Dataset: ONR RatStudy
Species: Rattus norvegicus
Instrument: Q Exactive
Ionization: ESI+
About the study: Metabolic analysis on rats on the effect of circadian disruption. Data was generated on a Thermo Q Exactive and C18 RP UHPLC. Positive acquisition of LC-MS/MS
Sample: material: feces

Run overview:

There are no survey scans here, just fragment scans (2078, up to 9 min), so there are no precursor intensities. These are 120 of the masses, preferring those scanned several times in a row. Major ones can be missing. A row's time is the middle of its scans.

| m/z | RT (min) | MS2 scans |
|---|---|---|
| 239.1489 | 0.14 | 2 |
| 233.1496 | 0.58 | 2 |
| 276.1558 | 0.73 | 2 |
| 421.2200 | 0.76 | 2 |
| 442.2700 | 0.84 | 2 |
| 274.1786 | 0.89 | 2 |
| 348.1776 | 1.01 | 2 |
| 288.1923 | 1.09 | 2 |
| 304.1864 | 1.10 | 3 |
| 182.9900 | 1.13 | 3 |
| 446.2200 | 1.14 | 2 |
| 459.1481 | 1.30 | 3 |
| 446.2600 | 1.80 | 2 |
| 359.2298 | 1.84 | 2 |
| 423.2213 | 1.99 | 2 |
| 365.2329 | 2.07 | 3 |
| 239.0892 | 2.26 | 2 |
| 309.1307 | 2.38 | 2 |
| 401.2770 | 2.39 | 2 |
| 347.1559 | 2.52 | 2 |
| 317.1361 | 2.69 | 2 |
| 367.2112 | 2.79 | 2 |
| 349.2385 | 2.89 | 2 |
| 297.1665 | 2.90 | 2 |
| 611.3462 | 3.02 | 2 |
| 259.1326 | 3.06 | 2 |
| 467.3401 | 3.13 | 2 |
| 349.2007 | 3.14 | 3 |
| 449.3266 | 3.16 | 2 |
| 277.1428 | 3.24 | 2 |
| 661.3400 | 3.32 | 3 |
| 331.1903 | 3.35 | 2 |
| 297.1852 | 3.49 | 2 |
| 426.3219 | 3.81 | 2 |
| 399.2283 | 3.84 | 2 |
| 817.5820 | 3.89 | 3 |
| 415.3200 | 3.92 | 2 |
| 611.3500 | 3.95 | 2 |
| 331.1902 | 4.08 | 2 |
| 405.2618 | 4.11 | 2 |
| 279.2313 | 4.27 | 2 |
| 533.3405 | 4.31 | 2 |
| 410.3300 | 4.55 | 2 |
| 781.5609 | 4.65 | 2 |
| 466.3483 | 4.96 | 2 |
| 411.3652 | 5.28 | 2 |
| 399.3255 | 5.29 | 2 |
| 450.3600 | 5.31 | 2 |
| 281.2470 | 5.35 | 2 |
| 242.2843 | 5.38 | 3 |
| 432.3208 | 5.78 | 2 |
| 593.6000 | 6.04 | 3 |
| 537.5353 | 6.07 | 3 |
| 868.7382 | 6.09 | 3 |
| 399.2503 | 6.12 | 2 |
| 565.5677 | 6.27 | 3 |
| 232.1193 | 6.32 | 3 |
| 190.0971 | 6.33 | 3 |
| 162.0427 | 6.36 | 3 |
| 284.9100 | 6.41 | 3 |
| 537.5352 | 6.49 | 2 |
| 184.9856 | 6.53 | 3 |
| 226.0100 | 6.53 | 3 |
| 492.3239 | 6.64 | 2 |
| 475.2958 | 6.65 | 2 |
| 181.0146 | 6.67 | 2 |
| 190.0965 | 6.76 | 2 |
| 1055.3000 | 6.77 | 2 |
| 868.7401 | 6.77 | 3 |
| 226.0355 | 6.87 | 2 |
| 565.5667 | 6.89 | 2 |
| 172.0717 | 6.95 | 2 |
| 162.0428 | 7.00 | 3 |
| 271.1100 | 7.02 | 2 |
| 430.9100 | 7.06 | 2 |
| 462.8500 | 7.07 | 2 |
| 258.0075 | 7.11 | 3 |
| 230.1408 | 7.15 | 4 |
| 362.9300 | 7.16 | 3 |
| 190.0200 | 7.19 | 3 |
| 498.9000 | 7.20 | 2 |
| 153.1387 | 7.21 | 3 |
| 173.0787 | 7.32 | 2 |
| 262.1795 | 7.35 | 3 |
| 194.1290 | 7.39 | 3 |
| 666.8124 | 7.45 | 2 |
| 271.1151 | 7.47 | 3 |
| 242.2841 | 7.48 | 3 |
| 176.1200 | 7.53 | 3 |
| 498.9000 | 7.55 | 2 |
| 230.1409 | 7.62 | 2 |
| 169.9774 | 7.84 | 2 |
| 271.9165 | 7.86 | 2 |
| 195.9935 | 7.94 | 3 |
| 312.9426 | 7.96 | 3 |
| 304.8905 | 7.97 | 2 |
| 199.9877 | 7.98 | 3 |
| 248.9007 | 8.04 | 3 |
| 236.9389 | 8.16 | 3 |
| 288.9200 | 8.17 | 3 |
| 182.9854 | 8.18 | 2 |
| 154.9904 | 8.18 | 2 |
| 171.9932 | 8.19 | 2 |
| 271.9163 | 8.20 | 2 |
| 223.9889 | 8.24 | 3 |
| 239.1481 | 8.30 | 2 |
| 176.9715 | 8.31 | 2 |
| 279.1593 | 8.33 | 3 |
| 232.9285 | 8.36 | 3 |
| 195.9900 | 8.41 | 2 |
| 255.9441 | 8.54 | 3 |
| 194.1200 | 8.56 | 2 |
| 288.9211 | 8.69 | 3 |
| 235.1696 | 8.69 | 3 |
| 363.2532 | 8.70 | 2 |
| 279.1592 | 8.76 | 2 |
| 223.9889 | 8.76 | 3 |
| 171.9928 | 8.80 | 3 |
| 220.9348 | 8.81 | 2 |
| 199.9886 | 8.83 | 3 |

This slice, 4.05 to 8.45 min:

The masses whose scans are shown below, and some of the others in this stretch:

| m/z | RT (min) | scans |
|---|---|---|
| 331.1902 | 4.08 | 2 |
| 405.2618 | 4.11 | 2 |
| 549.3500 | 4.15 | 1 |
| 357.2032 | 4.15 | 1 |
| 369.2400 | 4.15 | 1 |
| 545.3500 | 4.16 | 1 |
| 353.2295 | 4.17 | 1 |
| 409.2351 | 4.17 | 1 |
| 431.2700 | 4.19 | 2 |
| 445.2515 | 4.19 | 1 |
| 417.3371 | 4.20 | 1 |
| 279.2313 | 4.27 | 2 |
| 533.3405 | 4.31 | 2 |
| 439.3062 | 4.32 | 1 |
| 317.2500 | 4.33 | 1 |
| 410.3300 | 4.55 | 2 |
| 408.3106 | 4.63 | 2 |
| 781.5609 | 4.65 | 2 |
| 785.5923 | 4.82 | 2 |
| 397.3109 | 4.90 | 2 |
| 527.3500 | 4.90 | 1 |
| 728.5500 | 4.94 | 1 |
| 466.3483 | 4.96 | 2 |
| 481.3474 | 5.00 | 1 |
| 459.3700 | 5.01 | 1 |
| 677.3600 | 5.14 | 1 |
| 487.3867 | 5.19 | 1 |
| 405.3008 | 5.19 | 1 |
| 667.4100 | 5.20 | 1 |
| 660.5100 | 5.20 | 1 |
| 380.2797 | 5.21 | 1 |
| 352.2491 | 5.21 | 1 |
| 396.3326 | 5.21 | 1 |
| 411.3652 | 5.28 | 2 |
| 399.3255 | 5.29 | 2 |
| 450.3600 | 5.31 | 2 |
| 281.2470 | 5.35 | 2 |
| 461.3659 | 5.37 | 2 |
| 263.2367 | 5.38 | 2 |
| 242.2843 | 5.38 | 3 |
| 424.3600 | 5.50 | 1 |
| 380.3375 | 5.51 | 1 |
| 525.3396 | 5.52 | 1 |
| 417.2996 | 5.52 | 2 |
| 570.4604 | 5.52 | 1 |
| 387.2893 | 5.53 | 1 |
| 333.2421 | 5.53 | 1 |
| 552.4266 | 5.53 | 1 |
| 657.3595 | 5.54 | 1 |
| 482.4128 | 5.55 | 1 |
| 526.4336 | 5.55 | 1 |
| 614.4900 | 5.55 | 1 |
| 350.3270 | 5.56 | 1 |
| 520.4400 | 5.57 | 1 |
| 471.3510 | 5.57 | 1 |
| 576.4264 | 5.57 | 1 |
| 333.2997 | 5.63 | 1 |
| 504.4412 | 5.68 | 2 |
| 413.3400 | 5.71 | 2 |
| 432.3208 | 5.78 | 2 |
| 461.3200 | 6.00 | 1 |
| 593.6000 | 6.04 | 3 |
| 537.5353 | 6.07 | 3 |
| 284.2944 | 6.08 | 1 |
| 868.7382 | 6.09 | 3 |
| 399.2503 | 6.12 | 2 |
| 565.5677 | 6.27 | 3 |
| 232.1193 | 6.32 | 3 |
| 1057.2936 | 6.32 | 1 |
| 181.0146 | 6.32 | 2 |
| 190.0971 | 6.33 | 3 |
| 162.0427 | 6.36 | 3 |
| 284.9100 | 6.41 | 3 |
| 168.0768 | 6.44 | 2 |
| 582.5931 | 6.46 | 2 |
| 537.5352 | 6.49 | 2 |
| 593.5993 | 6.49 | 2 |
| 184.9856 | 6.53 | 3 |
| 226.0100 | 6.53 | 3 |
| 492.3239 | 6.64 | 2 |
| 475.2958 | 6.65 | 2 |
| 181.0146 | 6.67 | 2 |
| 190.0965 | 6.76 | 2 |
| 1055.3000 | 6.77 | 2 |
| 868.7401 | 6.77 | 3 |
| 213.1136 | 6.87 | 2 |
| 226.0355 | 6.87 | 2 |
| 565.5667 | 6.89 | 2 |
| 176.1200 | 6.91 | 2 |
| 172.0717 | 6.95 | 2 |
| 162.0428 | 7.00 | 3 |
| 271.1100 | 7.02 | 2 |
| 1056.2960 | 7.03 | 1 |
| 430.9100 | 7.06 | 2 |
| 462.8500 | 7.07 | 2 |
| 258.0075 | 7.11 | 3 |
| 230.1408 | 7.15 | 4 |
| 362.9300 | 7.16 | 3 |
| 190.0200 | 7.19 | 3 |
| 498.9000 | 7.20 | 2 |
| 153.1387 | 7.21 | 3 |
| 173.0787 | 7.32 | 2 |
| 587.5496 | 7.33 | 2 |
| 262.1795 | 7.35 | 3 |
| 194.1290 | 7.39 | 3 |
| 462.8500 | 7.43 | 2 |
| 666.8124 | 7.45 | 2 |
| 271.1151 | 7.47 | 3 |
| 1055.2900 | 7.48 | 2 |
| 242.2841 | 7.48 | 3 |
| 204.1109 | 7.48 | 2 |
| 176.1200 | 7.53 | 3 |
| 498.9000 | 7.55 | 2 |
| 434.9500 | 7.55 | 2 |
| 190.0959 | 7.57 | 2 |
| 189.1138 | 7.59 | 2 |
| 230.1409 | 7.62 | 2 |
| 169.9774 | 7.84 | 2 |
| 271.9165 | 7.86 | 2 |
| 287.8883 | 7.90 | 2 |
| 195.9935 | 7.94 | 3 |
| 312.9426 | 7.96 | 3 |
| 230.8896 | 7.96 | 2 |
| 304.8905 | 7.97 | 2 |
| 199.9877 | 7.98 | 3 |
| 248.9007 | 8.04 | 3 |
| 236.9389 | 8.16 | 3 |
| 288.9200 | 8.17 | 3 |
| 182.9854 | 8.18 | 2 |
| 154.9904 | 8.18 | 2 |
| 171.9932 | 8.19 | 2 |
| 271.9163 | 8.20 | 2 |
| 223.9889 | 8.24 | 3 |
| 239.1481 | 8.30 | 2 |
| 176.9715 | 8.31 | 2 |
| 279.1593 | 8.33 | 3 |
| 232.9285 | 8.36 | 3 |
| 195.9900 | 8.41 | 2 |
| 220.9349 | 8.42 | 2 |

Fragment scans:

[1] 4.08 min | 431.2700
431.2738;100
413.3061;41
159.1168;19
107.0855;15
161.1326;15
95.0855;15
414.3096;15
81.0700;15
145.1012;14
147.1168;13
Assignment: Low-mass fragments fit 161.1326 C12H17+, 159.1168 C12H15+, 147.1168 C11H15+, 145.1012 C11H13+, 107.0855 C8H11+, 95.0855 C7H11+, 81.0700 C6H9+. No confident formula. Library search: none.

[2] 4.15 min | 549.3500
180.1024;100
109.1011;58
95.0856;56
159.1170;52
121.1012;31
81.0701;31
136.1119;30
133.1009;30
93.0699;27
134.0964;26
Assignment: Low-mass fragments fit 159.1170 C12H15+, 136.1119 C9H14N+, 134.0964 C9H12N+, 133.1009 C10H13+, 121.1012 C9H13+, 109.1011 C8H13+, 95.0856 C7H11+, 93.0699 C7H9+, 81.0701 C6H9+. No confident formula. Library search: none.

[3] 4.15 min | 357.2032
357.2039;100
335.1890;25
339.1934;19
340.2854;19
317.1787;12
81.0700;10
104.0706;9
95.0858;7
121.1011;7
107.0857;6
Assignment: Ion formula probably C20H30NaO4+.
Annotated peaks: 81.0700 C6H9+; 95.0858 C7H11+; 107.0857 C8H11+; 121.1011 C9H13+; 339.1934 C20H28NaO3+ (H2O lost); 357.2039 C20H30NaO4+ precursor

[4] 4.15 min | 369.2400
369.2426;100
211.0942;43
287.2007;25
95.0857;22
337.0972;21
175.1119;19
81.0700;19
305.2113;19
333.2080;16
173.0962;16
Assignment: Ion formula probably C24H33O3+. A better scan would help confirm this.
Annotated peaks: 81.0700 C6H9+; 95.0857 C7H11+; 173.0962 C12H13O+ (C12H20O2 lost); 175.1119 C12H15O+ (C12H18O2 lost); 287.2007 C19H27O2+ (C5H6O lost); 305.2113 C19H29O3+ (C5H4 lost); 369.2426 C24H33O3+ precursor

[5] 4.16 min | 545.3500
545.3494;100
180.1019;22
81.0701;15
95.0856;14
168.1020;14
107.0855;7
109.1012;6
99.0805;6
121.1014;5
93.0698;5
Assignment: Low-mass fragments fit 121.1014 C9H13+, 109.1012 C8H13+, 107.0855 C8H11+, 95.0856 C7H11+, 93.0698 C7H9+, 81.0701 C6H9+. No confident formula. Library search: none.

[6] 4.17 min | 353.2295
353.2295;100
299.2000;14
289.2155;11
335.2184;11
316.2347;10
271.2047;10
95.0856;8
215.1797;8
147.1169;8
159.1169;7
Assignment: Losses from the precursor: H2O to 335.2184. Low-mass fragments fit 159.1169 C12H15+, 147.1169 C11H15+, 95.0856 C7H11+. No confident formula. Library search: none.

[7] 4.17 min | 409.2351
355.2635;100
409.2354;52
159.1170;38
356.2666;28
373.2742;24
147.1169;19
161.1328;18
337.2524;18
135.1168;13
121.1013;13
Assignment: Ion formula probably C24H34NaO4+.
Annotated peaks: 121.1013 C9H13+; 135.1168 C10H15+; 147.1169 C11H15+; 159.1170 C12H15+; 161.1328 C12H17+; 409.2354 C24H34NaO4+ precursor

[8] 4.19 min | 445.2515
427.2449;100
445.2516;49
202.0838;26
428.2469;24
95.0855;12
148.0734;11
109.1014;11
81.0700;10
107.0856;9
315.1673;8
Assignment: Low-mass fragments fit 109.1014 C8H13+, 107.0856 C8H11+, 95.0855 C7H11+, 81.0700 C6H9+. Candidate ion formulas, none certain: C21H37N2O8+ 0.16. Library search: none.

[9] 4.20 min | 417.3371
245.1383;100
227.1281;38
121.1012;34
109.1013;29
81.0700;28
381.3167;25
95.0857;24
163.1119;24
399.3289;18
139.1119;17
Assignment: Composition C27H45O3+; not identified further. Likely class: Steroids and steroid derivatives. A better scan would help confirm this.
Annotated peaks: 81.0700 C6H9+; 95.0857 C7H11+; 109.1013 C8H13+; 121.1012 C9H13+; 139.1119 C9H15O+; 163.1119 C11H15O+; 381.3167 C27H41O+ (2 H2O lost)
Ranked candidates for C27H44O3 [M+H]+: Secalciferol, C=C1CCC(O)CC1=CC=C1CCCC2(C)C1CCC2C(C)CCC(O)C(C)(C)O (0.18); C=C1CCC(O)CC1=CC=C1CCCC2(C)C1CCC2C(C)CCCC(C)(O)CO (0.07); Calcitriol, C=C1C(=CC=C2CCCC3(C)C2CCC3C(C)CCCC(C)(C)O)CC(O)CC1O (0.04); something else (0.71)

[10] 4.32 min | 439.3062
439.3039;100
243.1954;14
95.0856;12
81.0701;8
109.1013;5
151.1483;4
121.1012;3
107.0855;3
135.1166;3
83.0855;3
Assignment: Ion formula probably C25H43O6+.
Annotated peaks: 81.0701 C6H9+; 83.0855 C6H11+; 95.0856 C7H11+; 107.0855 C8H11+; 109.1013 C8H13+; 121.1012 C9H13+; 135.1166 C10H15+; 151.1483 C11H19+; 243.1954 C14H27O3+ (C11H16O3 lost); 439.3039 C25H43O6+ precursor

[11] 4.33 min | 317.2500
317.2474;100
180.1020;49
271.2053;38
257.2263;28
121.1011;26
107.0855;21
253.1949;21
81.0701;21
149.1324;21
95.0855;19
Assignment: Composition C21H33O2+; not identified further. A better scan would help confirm this.
Annotated peaks: 81.0701 C6H9+; 95.0855 C7H11+; 107.0855 C8H11+; 121.1011 C9H13+ (C12H20O2 lost); 149.1324 C11H17+ (C10H16O2 lost); 253.1949 C19H25+; 257.2263 C19H29+ (C2H4O2 lost); 271.2053 C19H27O+ (C2H6O lost); 317.2474 C21H33O2+ precursor

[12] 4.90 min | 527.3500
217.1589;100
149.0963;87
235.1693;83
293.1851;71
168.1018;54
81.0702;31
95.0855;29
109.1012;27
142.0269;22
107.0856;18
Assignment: Low-mass fragments fit 109.1012 C8H13+, 107.0856 C8H11+, 95.0855 C7H11+, 81.0702 C6H9+. Candidate ion formulas, none certain: C28H51N2O5S+ 0.16. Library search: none.

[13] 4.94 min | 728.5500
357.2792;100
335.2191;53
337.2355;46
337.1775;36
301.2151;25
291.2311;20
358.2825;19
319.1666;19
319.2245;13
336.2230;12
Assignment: No confident formula. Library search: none.

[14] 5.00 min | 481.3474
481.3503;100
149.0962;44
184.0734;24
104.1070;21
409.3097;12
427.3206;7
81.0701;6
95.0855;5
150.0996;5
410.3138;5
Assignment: Low-mass fragments fit 104.1070 C5H14NO+, 95.0855 C7H11+, 81.0701 C6H9+. No confident formula. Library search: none.

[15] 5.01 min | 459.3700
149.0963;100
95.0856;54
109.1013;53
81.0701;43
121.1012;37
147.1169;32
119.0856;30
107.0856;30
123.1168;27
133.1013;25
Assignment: Low-mass fragments fit 147.1169 C11H15+, 133.1013 C10H13+, 123.1168 C9H15+, 121.1012 C9H13+, 119.0856 C9H11+, 109.1013 C8H13+, 107.0856 C8H11+, 95.0856 C7H11+, 81.0701 C6H9+. Candidate ion formulas, none certain: C26H51O6+ 0.18; C27H47N4O2+ 0.16. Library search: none.

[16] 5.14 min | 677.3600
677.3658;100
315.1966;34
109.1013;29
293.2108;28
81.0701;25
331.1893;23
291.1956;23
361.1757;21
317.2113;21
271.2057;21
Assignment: Low-mass fragments fit 109.1013 C8H13+, 81.0701 C6H9+. Candidate ion formulas, none certain: C40H54O7P+ 0.11. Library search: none.

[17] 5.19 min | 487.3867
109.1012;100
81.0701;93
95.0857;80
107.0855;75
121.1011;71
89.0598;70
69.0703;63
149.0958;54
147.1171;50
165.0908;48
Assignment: Low-mass fragments fit 147.1171 C11H15+, 121.1011 C9H13+, 109.1012 C8H13+, 107.0855 C8H11+, 95.0857 C7H11+, 89.0598 C4H9O2+, 81.0701 C6H9+, 69.0703 C5H9+. No confident formula. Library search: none.

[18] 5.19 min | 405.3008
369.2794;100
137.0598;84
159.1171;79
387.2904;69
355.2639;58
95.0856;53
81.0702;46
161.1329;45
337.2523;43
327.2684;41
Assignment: Composition C25H41O4+; not identified further. A better scan would help confirm this.
Annotated peaks: 81.0702 C6H9+; 95.0856 C7H11+; 137.0598 C8H9O2+; 159.1171 C12H15+; 161.1329 C12H17+; 327.2684 C23H35O+ (C2H6O3 lost); 337.2523 C24H33O+; 355.2639 C24H35O2+; 369.2794 C25H37O2+ (2 H2O lost); 387.2904 C25H39O3+ (H2O lost)

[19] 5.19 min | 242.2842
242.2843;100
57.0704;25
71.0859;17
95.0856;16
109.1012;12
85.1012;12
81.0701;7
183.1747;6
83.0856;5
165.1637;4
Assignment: Composition C16H36N+; not identified further.

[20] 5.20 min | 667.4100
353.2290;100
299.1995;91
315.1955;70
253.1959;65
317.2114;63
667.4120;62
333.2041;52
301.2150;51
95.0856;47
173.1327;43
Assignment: Low-mass fragments fit 173.1327 C13H17+, 95.0856 C7H11+. No confident formula. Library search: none.

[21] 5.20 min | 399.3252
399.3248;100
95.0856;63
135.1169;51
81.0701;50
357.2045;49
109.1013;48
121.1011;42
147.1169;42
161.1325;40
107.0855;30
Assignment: Low-mass fragments fit 161.1325 C12H17+, 147.1169 C11H15+, 135.1169 C10H15+, 121.1011 C9H13+, 109.1013 C8H13+, 107.0855 C8H11+, 95.0856 C7H11+, 81.0701 C6H9+. No confident formula. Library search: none.

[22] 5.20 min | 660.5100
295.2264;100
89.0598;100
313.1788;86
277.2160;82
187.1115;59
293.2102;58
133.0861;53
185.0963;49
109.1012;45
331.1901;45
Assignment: Low-mass fragments fit 109.1012 C8H13+, 89.0598 C4H9O2+. No confident formula. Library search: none.

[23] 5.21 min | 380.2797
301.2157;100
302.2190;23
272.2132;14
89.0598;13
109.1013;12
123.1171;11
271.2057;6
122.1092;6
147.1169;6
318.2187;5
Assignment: Ion C22H38NO4+, likely [M+NH4]+ of C22H34O4; structure open. Likely class: Prenol lipids.
Annotated peaks: 109.1013 C8H13+; 123.1171 C9H15+; 147.1169 C11H15+; 271.2057 C19H27O+; 272.2132 C19H28O+•; 301.2157 C20H29O2+

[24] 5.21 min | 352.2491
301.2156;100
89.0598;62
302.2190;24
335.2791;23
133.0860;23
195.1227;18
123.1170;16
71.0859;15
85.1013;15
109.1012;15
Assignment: Ion formula probably C20H34NO4+.
Annotated peaks: 71.0859 C5H11+; 85.1013 C6H13+; 109.1012 C8H13+; 123.1170 C9H15+
Ranked candidates for C20H30O4 [M+NH4]+: CC(C)(OO)C1=CC2=CCC3C(C)(C(=O)O)CCCC3(C)C2CC1 (0.08); 9,13-Epidioxy-8(14)-abieten-18-oic acid, CC(C)C12C=C3CCC4C(C)(C(=O)O)CCCC4(C)C3(CC1)OO2 (0.06); CC(C)C1=CC23CCC4C(C)(C(=O)O)CCCC4(C)C2CC1OO3 (0.04); something else (0.82)

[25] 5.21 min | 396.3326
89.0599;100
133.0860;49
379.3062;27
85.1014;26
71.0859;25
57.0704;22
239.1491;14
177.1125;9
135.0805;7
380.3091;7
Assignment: [M+NH4]+ of C20H42O6; a weak lead is 2-[2-[2-[2-(2-decoxyethoxy)ethoxy]ethoxy]ethoxy]ethanol, CCCCCCCCCCOCCOCCOCCOCCOCCO or something close to it. Likely class: Organooxygen compounds.
Annotated peaks: 57.0704 C4H9+; 71.0859 C5H11+; 85.1014 C6H13+; 89.0599 C4H9O2+; 133.0860 C6H13O3+; 135.0805 C9H11O+; 177.1125 C8H17O4+; 239.1491 C10H23O6+ (C10H23N lost); 379.3062 C20H43O6+ (NH3 lost)

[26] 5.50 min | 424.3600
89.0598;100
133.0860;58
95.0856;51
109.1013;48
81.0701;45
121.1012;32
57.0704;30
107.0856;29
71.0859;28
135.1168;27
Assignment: [M+NH4]+ of C22H46O6; a weak lead is Laureth-5, CCCCCCCCCCCCOCCOCCOCCOCCOCCO or something close to it. A better scan would help confirm this.
Annotated peaks: 57.0704 C4H9+; 71.0859 C5H11+; 81.0701 C6H9+; 95.0856 C7H11+; 107.0856 C8H11+; 109.1013 C8H13+; 121.1012 C9H13+; 135.1168 C10H15+
Ranked candidates for C22H46O6 [M+NH4]+: Laureth-5, CCCCCCCCCCCCOCCOCCOCCOCCOCCO (0.35); CCCCCCCCCCC(C)OCCOCCOCCOCCOCCO (0.12); CCCCCCCCCC(CC)OCCOCCOCCOCCOCCO (0.07); CCCCCCCC(CCCC)OCCOCCOCCOCCOCCO (0.03); something else (0.43)

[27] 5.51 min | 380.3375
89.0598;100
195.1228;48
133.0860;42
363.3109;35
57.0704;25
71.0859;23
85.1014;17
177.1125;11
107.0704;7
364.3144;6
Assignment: Likely 3,6,9,12-Tetraoxatetracosan-1-ol, CCCCCCCCCCCCOCCOCCOCCOCCO or a close isomer (C20H42O5, [M+NH4]+). Likely class: Organooxygen compounds.
Annotated peaks: 57.0704 C4H9+; 71.0859 C5H11+; 85.1014 C6H13+; 107.0704 C4H11O3+; 195.1228 C8H19O5+ (C12H27N lost); 363.3109 C20H43O5+ (NH3 lost)

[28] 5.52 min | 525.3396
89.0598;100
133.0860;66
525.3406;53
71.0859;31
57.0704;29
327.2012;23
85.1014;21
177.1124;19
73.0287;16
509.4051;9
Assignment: Low-mass fragments fit 89.0598 C4H9O2+, 85.1014 C6H13+, 73.0287 C3H5O2+, 71.0859 C5H11+, 57.0704 C4H9+. Candidate ion formulas, none certain: C29H49O8+ 0.20. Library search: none.

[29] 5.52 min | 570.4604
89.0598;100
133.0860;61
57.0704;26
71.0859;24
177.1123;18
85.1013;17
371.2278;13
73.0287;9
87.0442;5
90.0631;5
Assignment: [M+NH4]+ of C29H60O9; a weak lead is CCCCCCCCCCCCCOCCOCCOCCOCCOCCOCCOCCOCCO or something close to it. Likely class: Organooxygen compounds.
Annotated peaks: 57.0704 C4H9+; 71.0859 C5H11+; 73.0287 C3H5O2+; 85.1013 C6H13+; 87.0442 C4H7O2+; 89.0598 C4H9O2+; 133.0860 C6H13O3+; 177.1123 C8H17O4+; 371.2278 C16H35O9+ (C13H29N lost)

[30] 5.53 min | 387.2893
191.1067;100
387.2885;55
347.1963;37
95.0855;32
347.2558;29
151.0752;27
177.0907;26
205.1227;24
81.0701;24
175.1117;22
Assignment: Ion formula probably C25H39O3+.
Annotated peaks: 81.0701 C6H9+; 95.0855 C7H11+; 151.0752 C9H11O2+; 175.1117 C12H15O+; 177.0907 C11H13O2+; 191.1067 C12H15O2+ (C13H24O lost); 205.1227 C13H17O2+ (C12H22O lost); 387.2885 C25H39O3+ precursor

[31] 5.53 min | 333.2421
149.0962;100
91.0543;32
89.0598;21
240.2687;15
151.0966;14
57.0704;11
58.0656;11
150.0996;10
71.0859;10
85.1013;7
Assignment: Ion formula probably C19H34NaO3+. A better scan would help confirm this.
Annotated peaks: 57.0704 C4H9+; 71.0859 C5H11+; 85.1013 C6H13+; 91.0543 C7H7+; 149.0962 C10H13O+

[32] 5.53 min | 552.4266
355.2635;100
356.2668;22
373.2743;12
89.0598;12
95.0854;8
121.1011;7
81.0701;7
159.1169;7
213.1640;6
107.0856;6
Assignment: Composition C32H58NO6+; not identified further. Some main peaks are unassigned, so the spectrum may be mixed.

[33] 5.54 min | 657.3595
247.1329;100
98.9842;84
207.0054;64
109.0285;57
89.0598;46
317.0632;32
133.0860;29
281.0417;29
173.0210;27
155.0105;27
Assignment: Low-mass fragments fit 89.0598 C4H9O2+. No confident formula. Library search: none.

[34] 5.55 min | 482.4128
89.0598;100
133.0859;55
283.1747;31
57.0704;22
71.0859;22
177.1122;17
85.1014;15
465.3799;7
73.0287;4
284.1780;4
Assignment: Low-mass fragments fit 89.0598 C4H9O2+, 85.1014 C6H13+, 71.0859 C5H11+, 57.0704 C4H9+. No confident formula. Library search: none.

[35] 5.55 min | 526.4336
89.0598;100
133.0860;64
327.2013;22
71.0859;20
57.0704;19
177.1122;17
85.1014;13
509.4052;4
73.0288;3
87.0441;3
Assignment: [M+NH4]+ of C27H56O8; a weak lead is CCCCCCCCCCCCCOCCOCCOCCOCCOCCOCCOCCO or something close to it. Likely class: Organooxygen compounds.
Annotated peaks: 57.0704 C4H9+; 71.0859 C5H11+; 85.1014 C6H13+; 327.2013 C14H31O8+ (C13H29N lost)

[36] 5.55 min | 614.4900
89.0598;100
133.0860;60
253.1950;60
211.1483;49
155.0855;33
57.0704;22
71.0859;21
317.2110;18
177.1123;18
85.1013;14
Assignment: Low-mass fragments fit 155.0855 C12H11+, 89.0598 C4H9O2+, 85.1013 C6H13+, 71.0859 C5H11+, 57.0704 C4H9+. No confident formula. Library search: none.

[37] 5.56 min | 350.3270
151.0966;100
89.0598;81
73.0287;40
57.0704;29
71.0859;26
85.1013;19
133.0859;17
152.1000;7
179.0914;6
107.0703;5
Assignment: [M+NH4]+ of C19H40O4; a weak lead is 2-[2-(2-tridecoxyethoxy)ethoxy]ethanol, CCCCCCCCCCCCCOCCOCCOCCO or something close to it. Likely class: Organooxygen compounds.
Annotated peaks: 57.0704 C4H9+; 71.0859 C5H11+; 73.0287 C3H5O2+; 85.1013 C6H13+; 107.0703 C4H11O3+; 151.0966 C6H15O4+ (C13H29N lost)

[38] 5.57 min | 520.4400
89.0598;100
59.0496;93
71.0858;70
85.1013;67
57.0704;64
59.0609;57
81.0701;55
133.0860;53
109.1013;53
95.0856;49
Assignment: Low-mass fragments fit 109.1013 C8H13+, 95.0856 C7H11+, 89.0598 C4H9O2+, 85.1013 C6H13+, 81.0701 C6H9+, 71.0858 C5H11+, 59.0609 C2H7N2+, 59.0496 C3H7O+, 57.0704 C4H9+. No confident formula. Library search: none.

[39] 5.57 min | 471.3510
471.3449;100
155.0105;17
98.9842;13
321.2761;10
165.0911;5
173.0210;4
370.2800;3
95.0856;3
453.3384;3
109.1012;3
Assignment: Losses from the precursor: H2O to 453.3384. Low-mass fragments fit 109.1012 C8H13+, 95.0856 C7H11+. No confident formula. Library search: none.

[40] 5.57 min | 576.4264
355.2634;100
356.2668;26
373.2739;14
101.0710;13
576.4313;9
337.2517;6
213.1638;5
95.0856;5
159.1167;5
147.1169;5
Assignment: Low-mass fragments fit 159.1167 C12H15+, 147.1169 C11H15+, 101.0710 C4H9N2O+, 95.0856 C7H11+. No confident formula. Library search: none.

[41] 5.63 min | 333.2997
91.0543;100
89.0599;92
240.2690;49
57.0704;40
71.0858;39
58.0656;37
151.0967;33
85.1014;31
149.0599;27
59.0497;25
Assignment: Appears at about the same time as scan 37, and together they fit one molecule, C19H40O4, as [M+NH4]+ there and [M+H]+ here. [M+H]+ of C19H40O4; a weak lead is 2-[2-(2-tridecoxyethoxy)ethoxy]ethanol, CCCCCCCCCCCCCOCCOCCOCCO or something close to it. Likely class: Organooxygen compounds.
Annotated peaks: 57.0704 C4H9+; 59.0497 C3H7O+; 71.0858 C5H11+; 85.1014 C6H13+; 91.0543 C7H7+; 151.0967 C6H15O4+ (C13H26 lost)

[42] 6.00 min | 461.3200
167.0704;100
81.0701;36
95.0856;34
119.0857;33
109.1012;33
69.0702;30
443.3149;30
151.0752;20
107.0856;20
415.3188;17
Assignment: Low-mass fragments fit 119.0857 C9H11+, 109.1012 C8H13+, 107.0856 C8H11+, 95.0856 C7H11+, 81.0701 C6H9+, 69.0702 C5H9+. No confident formula. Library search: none.

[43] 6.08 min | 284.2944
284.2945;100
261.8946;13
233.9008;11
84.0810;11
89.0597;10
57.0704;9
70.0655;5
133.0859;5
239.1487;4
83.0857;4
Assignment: Composition C18H38NO+; not identified further. May be an in-source fragment.

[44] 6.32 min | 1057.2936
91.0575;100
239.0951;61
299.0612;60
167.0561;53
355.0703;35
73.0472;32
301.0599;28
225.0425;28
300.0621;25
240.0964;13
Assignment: Likely siloxane background ion.

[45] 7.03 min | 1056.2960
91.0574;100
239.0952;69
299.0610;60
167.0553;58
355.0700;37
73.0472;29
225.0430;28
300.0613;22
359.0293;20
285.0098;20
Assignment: Likely siloxane background ion.

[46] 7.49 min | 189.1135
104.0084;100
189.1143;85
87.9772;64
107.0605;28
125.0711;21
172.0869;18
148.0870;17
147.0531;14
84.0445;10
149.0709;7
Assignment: Ion formula probably C10H13N4+. Some main peaks are unassigned, so the spectrum may be mixed.

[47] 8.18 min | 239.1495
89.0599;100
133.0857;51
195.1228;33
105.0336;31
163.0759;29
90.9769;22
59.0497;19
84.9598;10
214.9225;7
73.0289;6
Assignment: Tentatively pentaethylene glycol, OCCOCCOCCOCCOCCO (C10H22O6, [M+H]+). Likely class: Organooxygen compounds.
Annotated peaks: 59.0497 C3H7O+ (C7H16O5 lost); 73.0289 C3H5O2+; 89.0599 C4H9O2+ (C6H14O4 lost); 105.0336 C7H5O+; 133.0857 C6H13O3+ (C4H10O3 lost); 195.1228 C8H19O5+ (C2H4O lost)
Ranked candidates for C10H22O6 [M+H]+: pentaethylene glycol, OCCOCCOCCOCCOCCO (0.70); something else (0.30)

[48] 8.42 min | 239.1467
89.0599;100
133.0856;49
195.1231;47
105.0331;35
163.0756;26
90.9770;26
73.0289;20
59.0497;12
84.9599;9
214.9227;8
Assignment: Low-mass fragments fit 59.0497 C3H7O+. No confident formula. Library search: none.

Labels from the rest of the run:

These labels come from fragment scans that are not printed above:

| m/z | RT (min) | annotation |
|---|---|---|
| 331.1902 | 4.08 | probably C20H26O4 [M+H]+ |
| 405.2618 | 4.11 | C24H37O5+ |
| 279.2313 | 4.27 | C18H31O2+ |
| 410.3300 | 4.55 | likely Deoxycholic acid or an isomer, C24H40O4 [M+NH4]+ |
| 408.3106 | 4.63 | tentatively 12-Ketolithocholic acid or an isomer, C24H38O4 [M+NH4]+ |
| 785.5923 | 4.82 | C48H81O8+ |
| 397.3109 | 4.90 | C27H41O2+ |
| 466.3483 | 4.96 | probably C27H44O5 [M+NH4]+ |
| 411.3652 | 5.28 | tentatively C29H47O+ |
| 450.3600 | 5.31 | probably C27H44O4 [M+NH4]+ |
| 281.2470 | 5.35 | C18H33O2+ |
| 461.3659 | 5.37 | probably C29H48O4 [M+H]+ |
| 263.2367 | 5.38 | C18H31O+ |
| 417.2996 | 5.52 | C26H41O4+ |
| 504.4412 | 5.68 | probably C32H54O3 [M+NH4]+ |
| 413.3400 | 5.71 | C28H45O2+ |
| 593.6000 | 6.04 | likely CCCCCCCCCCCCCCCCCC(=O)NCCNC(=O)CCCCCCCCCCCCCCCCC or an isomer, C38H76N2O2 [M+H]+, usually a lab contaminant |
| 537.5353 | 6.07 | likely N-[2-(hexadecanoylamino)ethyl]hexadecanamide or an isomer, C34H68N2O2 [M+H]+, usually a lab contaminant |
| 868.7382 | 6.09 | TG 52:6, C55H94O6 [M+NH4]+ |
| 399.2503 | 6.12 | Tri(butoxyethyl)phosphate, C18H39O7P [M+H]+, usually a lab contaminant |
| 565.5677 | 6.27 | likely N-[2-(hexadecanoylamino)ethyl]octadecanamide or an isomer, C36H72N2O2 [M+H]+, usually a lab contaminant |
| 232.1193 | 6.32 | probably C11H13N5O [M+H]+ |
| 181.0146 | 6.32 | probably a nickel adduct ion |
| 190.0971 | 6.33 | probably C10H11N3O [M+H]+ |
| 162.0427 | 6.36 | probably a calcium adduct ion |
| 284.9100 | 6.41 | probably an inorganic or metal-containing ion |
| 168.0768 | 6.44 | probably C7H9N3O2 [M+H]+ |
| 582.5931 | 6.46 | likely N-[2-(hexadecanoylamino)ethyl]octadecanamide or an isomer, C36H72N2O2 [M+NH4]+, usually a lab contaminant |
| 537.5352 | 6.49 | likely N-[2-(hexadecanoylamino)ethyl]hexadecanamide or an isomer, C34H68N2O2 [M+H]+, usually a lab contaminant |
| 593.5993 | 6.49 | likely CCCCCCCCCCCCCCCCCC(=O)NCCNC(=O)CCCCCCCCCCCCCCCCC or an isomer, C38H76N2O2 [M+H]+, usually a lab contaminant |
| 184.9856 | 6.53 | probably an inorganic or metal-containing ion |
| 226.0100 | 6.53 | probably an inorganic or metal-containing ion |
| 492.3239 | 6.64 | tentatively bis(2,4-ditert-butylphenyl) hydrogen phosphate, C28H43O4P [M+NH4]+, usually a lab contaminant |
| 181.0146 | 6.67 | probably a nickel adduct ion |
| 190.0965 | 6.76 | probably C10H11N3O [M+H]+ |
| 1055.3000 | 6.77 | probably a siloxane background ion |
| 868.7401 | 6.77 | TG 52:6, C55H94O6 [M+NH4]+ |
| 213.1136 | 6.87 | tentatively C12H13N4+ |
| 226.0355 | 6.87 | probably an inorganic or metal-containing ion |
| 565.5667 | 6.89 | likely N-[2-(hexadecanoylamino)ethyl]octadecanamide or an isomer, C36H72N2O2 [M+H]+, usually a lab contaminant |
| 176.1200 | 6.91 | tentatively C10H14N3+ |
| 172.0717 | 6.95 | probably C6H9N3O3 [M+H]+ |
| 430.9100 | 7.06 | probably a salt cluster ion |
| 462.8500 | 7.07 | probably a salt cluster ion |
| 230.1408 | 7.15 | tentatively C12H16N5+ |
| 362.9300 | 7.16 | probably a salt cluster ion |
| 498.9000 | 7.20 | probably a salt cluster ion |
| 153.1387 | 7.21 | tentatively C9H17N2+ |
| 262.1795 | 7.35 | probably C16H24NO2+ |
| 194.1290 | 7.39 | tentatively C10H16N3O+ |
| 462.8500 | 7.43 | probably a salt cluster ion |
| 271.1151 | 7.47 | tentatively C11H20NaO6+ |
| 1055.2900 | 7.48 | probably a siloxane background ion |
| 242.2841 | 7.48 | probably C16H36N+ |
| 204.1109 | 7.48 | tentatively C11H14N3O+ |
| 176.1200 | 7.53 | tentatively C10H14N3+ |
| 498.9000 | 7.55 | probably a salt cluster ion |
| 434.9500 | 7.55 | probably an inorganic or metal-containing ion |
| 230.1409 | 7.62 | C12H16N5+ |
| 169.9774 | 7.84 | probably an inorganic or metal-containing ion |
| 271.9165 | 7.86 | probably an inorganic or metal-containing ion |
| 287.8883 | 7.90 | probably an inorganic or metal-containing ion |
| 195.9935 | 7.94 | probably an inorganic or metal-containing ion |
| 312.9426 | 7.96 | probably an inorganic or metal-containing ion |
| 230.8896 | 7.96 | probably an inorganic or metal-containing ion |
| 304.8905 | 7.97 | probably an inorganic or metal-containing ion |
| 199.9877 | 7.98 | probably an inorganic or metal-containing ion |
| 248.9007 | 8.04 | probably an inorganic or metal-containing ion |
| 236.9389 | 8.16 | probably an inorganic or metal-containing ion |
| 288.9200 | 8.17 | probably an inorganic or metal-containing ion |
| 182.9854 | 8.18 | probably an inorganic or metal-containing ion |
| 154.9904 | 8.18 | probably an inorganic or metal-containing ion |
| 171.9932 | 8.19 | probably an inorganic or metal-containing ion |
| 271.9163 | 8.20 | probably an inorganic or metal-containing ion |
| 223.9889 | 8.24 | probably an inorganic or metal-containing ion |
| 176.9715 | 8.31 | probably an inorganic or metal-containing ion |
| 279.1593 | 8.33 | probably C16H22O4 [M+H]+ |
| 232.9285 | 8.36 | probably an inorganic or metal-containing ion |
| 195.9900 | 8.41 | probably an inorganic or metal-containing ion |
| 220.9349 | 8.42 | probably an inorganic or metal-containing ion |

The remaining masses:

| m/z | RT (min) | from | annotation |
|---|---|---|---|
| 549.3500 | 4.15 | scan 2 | unassigned |
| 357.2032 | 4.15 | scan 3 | tentatively C20H30NaO4+ |
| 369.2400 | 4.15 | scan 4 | tentatively C24H33O3+ |
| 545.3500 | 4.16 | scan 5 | unassigned |
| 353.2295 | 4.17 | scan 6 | unassigned |
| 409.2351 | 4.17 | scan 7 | tentatively C24H34NaO4+ |
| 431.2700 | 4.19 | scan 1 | unassigned |
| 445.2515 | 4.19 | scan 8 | unassigned |
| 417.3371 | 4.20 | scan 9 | probably C27H45O3+ |
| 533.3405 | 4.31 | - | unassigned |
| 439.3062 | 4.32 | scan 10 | tentatively C25H43O6+ |
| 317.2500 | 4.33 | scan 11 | probably C21H33O2+ |
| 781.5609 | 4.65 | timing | probably [2M+H]+ of the molecule that gives 408.3106 (tentatively 12-Ketolithocholic acid or an isomer) |
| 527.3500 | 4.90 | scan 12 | unassigned |
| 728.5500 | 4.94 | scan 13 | unassigned |
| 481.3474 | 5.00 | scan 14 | unassigned |
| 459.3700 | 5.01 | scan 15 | unassigned |
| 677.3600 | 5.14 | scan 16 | unassigned |
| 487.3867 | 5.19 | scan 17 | unassigned |
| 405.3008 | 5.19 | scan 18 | probably C25H41O4+ |
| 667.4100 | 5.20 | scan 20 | unassigned |
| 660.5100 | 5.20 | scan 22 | unassigned |
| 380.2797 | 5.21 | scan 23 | probably C22H34O4 [M+NH4]+ |
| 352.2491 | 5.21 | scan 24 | tentatively C20H34NO4+ |
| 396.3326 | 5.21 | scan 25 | tentatively 2-[2-[2-[2-(2-decoxyethoxy)ethoxy]ethoxy]ethoxy]ethanol or an isomer, C20H42O6 [M+NH4]+, usually a lab contaminant |
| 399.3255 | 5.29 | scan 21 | unassigned |
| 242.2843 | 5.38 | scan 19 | probably C16H36N+ |
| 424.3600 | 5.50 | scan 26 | tentatively Laureth-5 or an isomer, C22H46O6 [M+NH4]+, usually a lab contaminant |
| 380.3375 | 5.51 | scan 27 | likely 3,6,9,12-Tetraoxatetracosan-1-ol or an isomer, C20H42O5 [M+NH4]+, usually a lab contaminant |
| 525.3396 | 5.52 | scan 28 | unassigned |
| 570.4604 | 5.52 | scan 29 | tentatively CCCCCCCCCCCCCOCCOCCOCCOCCOCCOCCOCCOCCO or an isomer, C29H60O9 [M+NH4]+, usually a lab contaminant |
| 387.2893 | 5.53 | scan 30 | tentatively C25H39O3+ |
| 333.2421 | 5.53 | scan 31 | tentatively C19H34NaO3+ |
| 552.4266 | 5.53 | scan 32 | probably C32H58NO6+ (the spectrum may be mixed) |
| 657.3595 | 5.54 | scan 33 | unassigned |
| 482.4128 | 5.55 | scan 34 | unassigned |
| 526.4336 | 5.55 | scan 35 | tentatively CCCCCCCCCCCCCOCCOCCOCCOCCOCCOCCOCCO or an isomer, C27H56O8 [M+NH4]+, usually a lab contaminant |
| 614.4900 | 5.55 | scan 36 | unassigned |
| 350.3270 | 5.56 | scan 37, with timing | probably [M+NH4]+ of the molecule that gives 333.2997 (tentatively 2-[2-(2-tridecoxyethoxy)ethoxy]ethanol or an isomer), usually a lab contaminant |
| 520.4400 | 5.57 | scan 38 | unassigned |
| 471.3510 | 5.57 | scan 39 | unassigned |
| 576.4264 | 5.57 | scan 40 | unassigned |
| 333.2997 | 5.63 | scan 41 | tentatively 2-[2-(2-tridecoxyethoxy)ethoxy]ethanol or an isomer, C19H40O4 [M+H]+, usually a lab contaminant |
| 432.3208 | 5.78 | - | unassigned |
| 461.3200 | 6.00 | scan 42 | unassigned |
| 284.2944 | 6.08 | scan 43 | probably C18H38NO+ |
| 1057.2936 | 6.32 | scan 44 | probably a siloxane background ion |
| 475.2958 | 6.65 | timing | probably [M+H]+ of the molecule that gives 492.3239 (C28H43O4P), usually a lab contaminant |
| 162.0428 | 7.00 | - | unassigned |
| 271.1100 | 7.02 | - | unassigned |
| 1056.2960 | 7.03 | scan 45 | probably a siloxane background ion |
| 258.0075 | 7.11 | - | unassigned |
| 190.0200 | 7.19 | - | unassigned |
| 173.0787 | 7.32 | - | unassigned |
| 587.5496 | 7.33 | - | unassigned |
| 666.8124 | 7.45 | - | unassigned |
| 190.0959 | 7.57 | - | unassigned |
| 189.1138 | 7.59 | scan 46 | tentatively C10H13N4+ (the spectrum may be mixed) |
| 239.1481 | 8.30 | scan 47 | tentatively pentaethylene glycol, C10H22O6 [M+H]+, usually a lab contaminant |

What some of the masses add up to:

- At 4.63 min, 2 masses probably come from one molecule, tentatively 12-Ketolithocholic acid or an isomer (C24H38O4): 408.3106 [M+NH4]+ and 781.5609 [2M+H]+.
- At 5.63 min, 2 masses probably come from one molecule, tentatively 2-[2-(2-tridecoxyethoxy)ethoxy]ethanol or an isomer (C19H40O4), usually a lab contaminant: 333.2997 [M+H]+ and 350.3270 [M+NH4]+.
- At 6.64 min, 2 masses probably come from one molecule, tentatively bis(2,4-ditert-butylphenyl) hydrogen phosphate (C28H43O4P), usually a lab contaminant: 492.3239 [M+NH4]+ and 475.2958 [M+H]+.